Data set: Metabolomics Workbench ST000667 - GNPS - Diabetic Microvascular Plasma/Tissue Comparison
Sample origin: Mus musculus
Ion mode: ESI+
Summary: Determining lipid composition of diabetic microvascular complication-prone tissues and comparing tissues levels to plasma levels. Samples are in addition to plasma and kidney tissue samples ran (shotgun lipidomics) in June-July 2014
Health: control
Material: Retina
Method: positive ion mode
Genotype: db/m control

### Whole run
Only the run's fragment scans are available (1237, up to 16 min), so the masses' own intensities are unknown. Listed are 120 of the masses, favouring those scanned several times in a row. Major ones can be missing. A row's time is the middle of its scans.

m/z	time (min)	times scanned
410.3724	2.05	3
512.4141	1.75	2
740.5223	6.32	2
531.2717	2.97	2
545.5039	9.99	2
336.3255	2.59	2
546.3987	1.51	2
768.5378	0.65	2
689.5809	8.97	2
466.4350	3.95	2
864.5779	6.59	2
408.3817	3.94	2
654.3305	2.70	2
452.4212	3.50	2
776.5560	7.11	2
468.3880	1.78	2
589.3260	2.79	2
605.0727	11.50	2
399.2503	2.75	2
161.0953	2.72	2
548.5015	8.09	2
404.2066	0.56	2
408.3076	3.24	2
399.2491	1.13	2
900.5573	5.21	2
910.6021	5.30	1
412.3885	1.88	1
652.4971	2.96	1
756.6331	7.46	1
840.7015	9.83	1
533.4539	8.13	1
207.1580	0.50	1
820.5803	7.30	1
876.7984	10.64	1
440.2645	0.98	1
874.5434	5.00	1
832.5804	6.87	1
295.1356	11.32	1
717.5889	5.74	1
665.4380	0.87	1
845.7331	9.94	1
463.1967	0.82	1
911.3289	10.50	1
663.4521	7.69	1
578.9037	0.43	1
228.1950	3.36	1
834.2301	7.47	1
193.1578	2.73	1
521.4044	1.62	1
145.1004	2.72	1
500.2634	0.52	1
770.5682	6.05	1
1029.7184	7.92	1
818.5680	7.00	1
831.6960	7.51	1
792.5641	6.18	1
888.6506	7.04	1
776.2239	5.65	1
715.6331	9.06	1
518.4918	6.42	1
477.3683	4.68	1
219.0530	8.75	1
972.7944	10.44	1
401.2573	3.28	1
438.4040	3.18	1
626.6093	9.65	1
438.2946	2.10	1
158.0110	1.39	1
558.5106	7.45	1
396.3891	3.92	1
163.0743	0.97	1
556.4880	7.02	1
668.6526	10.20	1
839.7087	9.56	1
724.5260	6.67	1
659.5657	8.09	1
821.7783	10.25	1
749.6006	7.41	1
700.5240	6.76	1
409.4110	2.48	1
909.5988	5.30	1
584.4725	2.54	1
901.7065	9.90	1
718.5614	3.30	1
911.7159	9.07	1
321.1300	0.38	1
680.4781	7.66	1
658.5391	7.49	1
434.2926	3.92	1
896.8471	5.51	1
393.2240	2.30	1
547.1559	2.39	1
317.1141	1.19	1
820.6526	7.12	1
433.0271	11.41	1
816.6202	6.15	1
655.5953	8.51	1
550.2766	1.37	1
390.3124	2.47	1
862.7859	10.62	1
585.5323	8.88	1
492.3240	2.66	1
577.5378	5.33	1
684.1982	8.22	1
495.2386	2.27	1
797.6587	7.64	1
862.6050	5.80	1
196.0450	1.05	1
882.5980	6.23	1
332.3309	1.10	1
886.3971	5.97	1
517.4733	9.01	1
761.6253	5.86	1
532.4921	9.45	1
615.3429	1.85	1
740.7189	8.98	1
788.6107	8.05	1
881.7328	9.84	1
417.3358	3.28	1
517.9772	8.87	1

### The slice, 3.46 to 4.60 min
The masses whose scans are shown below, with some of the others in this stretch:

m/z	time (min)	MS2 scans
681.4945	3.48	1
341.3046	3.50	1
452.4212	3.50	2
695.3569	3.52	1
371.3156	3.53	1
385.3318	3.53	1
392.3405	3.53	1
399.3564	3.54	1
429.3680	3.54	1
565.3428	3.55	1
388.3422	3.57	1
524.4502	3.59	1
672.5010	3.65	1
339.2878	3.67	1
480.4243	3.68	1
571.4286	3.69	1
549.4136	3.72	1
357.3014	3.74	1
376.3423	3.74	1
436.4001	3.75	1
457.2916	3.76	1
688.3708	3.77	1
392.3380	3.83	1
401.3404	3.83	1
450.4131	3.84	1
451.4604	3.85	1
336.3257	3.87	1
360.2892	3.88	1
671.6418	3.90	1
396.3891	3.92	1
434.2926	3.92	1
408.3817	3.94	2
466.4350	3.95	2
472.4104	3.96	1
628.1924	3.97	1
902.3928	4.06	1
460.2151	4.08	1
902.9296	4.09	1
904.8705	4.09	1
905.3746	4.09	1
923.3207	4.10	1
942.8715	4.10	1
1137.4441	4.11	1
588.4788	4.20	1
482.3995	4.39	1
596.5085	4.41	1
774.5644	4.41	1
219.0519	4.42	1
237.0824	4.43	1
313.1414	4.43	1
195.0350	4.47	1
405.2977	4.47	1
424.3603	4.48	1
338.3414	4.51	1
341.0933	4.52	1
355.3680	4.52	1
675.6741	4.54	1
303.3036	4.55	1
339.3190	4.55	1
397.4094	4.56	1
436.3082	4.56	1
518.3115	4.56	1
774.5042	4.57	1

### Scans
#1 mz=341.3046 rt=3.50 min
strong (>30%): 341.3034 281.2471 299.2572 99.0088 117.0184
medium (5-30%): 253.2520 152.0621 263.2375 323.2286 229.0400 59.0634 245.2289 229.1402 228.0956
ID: Neutral losses: C3H6 to 299.2572. Formula: undetermined. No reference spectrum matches.

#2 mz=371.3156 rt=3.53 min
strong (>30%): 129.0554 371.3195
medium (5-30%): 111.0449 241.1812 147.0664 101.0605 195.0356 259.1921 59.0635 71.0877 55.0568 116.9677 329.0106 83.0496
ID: Tentative composition C22H43O4+. Another ion of the same compound would help confirm this.
Annotated peaks: 83.0496 C5H7O+; 101.0605 C5H9O2+; 129.0554 C6H9O3+; 371.3195 C22H43O4+ precursor

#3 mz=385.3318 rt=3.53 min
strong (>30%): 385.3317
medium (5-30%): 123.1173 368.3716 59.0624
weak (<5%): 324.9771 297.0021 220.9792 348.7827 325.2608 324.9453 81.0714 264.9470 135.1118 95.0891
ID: Low-mass fragments fit 135.1118 C5H15N2O2+, 123.1173 C9H15+. Formula: undetermined. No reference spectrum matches.

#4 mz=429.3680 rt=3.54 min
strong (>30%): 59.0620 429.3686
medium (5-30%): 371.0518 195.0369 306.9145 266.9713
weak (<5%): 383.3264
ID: Ion formula C24H49N2O4+; adduct and structure open. Another ion of the same compound would help confirm this. Some main peaks are unassigned, so the spectrum may be mixed.

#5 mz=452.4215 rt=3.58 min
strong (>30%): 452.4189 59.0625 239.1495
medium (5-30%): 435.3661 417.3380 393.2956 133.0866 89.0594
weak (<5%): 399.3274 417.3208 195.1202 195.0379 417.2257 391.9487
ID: Low-mass fragments fit 133.0866 C6H13O3+, 89.0594 C4H9O2+. Formula: undetermined. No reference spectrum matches.

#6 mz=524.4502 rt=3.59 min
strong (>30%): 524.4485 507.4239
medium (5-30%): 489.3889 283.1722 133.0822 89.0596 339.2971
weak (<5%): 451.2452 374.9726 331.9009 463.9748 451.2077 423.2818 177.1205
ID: Neutral losses: NH3 to 507.4239. Low-mass fragments fit 89.0596 C4H9O2+. Formula: undetermined. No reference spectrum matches.

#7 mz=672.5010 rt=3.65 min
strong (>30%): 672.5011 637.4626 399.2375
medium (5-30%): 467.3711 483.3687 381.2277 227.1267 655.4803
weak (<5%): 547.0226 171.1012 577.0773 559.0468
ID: Tentative composition C37H70NO9+.
Annotated peaks: 171.1012 C9H15O3+; 227.1267 C12H19O4+; 399.2375 C21H35O7+; 467.3711 C28H51O5+; 483.3687 C28H51O6+; 637.4626 C37H65O8+; 655.4803 C37H67O9+; 672.5011 C37H70NO9+ precursor

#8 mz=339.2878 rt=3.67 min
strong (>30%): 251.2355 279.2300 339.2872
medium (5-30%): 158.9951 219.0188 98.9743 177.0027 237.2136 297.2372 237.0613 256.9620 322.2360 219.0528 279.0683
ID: Tentative composition C21H39O3+. The call may need more than this one scan.
Annotated peaks: 251.2355 C17H31O+; 279.2300 C18H31O2+; 339.2872 C21H39O3+ precursor

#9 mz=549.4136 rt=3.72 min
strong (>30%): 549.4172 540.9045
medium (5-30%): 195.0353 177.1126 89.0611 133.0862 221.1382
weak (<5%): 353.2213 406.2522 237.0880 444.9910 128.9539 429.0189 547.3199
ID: Low-mass fragments fit 133.0862 C6H13O3+. Formula: undetermined. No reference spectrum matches.

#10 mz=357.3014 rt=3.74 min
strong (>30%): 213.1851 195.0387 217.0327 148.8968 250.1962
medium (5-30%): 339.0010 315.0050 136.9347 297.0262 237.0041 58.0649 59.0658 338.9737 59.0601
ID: Low-mass fragments fit 59.0601 C2H7N2+, 58.0649 C3H8N+. Formula: undetermined. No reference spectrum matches.

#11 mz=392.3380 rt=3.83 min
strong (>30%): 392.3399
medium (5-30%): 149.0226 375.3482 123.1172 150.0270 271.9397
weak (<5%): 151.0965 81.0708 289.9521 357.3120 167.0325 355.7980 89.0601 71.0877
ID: Low-mass fragments fit 123.1172 C9H15+, 89.0601 C4H9O2+. Formula: undetermined. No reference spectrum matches.

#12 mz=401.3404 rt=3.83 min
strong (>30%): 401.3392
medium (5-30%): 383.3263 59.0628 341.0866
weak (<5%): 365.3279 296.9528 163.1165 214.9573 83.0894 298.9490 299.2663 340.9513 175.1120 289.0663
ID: Tentative composition C27H45O2+.

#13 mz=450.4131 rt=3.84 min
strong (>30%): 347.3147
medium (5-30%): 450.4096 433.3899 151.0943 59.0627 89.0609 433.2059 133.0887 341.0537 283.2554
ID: Likely formula C25H52O5 ([M+NH4]+, ion C25H56NO5+).
Annotated peaks: 347.3147 C20H43O4+; 433.3899 C25H53O5+; 450.4096 C25H56NO5+ precursor

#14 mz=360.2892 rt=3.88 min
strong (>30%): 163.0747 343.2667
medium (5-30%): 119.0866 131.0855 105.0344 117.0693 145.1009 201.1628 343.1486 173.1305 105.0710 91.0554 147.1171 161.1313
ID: Low-mass fragments fit 161.1313 C12H17+, 147.1171 C11H15+, 145.1009 C11H13+, 131.0855 C10H11+, 117.0693 C9H9+. Formula: undetermined. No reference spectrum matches.

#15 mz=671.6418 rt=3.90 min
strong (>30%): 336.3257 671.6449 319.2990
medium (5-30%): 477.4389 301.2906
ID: Ion formula C44H83N2O2+; adduct and structure open.
Annotated peaks: 319.2990 C22H39O+; 336.3257 C22H42NO+; 477.4389 C30H57N2O2+; 671.6449 C44H83N2O2+ precursor

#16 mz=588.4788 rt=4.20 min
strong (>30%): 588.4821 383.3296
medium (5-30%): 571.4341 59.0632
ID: Formula candidates: C40H62NO2+, score 0.11. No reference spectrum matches.

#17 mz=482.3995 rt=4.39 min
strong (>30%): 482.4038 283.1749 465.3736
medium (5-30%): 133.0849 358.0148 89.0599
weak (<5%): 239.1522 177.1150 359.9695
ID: Neutral losses: NH3 to 465.3736. Low-mass fragments fit 89.0599 C4H9O2+. Formula: undetermined. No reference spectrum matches.

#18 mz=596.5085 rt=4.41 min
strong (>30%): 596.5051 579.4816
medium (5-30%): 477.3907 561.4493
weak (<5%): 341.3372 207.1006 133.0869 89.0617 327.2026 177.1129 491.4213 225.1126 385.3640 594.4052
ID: Tentatively CCCCCCCCCCCCCCCCCCOCCOCCOCCOCCOCCOCCOCCO or a related isomer (C32H66O8, [M+NH4]+).
Annotated peaks: 207.1006 C12H15O3+; 225.1126 C12H17O4+; 327.2026 C14H31O8+; 579.4816 C32H67O8+; 596.5051 C32H70NO8+ precursor

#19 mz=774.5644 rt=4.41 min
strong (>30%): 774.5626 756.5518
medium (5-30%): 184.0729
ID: Probably PC 34:2;O, C42H80NO9P, as [M+H]+.
Annotated peaks: 184.0729 C5H15NO4P+; 756.5518 C42H79NO8P+; 774.5626 C42H81NO9P+ precursor

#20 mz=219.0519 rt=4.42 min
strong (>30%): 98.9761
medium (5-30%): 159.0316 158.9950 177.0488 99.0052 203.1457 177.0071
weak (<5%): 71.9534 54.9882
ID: Reads as metal adduct ion.

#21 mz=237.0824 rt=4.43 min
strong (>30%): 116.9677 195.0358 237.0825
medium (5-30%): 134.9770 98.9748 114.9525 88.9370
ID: Reads as inorganic or metal-containing ion.

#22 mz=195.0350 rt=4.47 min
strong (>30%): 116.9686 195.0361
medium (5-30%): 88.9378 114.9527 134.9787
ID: Reads as inorganic or metal-containing ion.

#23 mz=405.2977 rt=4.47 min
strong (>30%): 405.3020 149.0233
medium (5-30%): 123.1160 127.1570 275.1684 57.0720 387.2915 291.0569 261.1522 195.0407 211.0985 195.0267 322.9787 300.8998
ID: Tentative composition C25H41O4+.

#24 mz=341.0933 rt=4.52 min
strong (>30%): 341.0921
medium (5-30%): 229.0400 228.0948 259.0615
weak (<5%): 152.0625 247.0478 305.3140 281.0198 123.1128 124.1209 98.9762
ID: Tentative composition C19H18O4P+.

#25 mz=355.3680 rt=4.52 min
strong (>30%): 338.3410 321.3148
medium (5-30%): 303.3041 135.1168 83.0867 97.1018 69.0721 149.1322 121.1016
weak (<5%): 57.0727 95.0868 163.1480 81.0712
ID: Tentative composition C22H47N2O+.
Annotated peaks: 97.1018 C7H13+; 121.1016 C9H13+; 135.1168 C10H15+; 149.1322 C11H17+; 163.1480 C12H19+; 338.3410 C22H44NO+

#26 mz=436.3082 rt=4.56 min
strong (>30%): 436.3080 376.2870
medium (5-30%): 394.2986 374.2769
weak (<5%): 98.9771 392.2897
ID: Neutral losses: C2H2O to 394.2986, C2H4O2 to 376.2870. Formula: undetermined. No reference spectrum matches.

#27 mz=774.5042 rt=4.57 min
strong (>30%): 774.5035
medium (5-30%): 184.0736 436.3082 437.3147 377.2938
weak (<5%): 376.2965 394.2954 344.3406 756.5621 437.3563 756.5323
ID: phosphatidylcholine; PC 36:8; C44H72NO8P; [M+H]+. Only the total of carbons and double bonds is known.
Annotated peaks: 184.0736 C5H15NO4P+; 376.2965 C20H43NO3P+; 377.2938 C23H39NO3+•; 394.2954 C23H40NO4+; 436.3082 C26H45O3P+•; 437.3147 C26H46O3P+; 774.5035 C44H73NO8P+ precursor

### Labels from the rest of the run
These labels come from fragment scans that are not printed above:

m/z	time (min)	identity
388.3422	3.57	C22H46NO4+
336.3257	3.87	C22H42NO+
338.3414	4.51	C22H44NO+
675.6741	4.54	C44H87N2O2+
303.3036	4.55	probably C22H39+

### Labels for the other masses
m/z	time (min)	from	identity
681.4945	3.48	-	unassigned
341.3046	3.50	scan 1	unassigned
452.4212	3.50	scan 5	unassigned
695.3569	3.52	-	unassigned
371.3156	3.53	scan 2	tentatively C22H43O4+
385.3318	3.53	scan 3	unassigned
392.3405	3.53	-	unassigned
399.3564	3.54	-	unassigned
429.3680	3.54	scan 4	probably C24H49N2O4+ (the spectrum may be mixed)
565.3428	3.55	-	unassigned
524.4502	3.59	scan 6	unassigned
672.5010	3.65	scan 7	tentatively C37H70NO9+
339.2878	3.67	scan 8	tentatively C21H39O3+
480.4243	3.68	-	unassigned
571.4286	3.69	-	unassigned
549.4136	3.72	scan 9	unassigned
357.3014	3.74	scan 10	unassigned
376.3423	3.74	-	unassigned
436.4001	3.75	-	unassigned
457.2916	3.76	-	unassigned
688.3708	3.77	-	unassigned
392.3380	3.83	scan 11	unassigned
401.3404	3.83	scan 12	tentatively C27H45O2+
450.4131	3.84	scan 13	probably C25H52O5 [M+NH4]+
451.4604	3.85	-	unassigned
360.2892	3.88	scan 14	unassigned
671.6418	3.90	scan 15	C44H83N2O2+
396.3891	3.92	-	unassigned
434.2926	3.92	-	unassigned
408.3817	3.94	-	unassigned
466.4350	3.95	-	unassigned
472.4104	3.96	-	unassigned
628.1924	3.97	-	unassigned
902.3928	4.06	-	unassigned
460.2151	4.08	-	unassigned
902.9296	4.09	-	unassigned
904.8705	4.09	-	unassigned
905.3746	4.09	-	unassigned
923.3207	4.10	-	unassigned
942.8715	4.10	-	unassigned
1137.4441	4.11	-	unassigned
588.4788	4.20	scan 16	unassigned
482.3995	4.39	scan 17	unassigned
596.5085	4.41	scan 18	tentatively CCCCCCCCCCCCCCCCCCOCCOCCOCCOCCOCCOCCOCCO or an isomer, C32H66O8 [M+NH4]+, usually a lab contaminant
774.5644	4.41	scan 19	likely PC 34:2;O, C42H80NO9P [M+H]+
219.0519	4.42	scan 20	probably a metal adduct ion
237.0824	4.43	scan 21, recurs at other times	probably an inorganic or metal-containing ion (perhaps background, or a peak's tail)
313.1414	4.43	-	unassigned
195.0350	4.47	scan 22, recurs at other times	probably an inorganic or metal-containing ion (perhaps background, or a peak's tail)
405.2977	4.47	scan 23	tentatively C25H41O4+
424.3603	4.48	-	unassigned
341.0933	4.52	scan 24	tentatively C19H18O4P+
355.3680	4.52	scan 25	tentatively C22H47N2O+
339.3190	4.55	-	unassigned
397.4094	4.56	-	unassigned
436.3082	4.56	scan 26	unassigned
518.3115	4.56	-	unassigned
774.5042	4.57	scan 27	PC 36:8, C44H72NO8P [M+H]+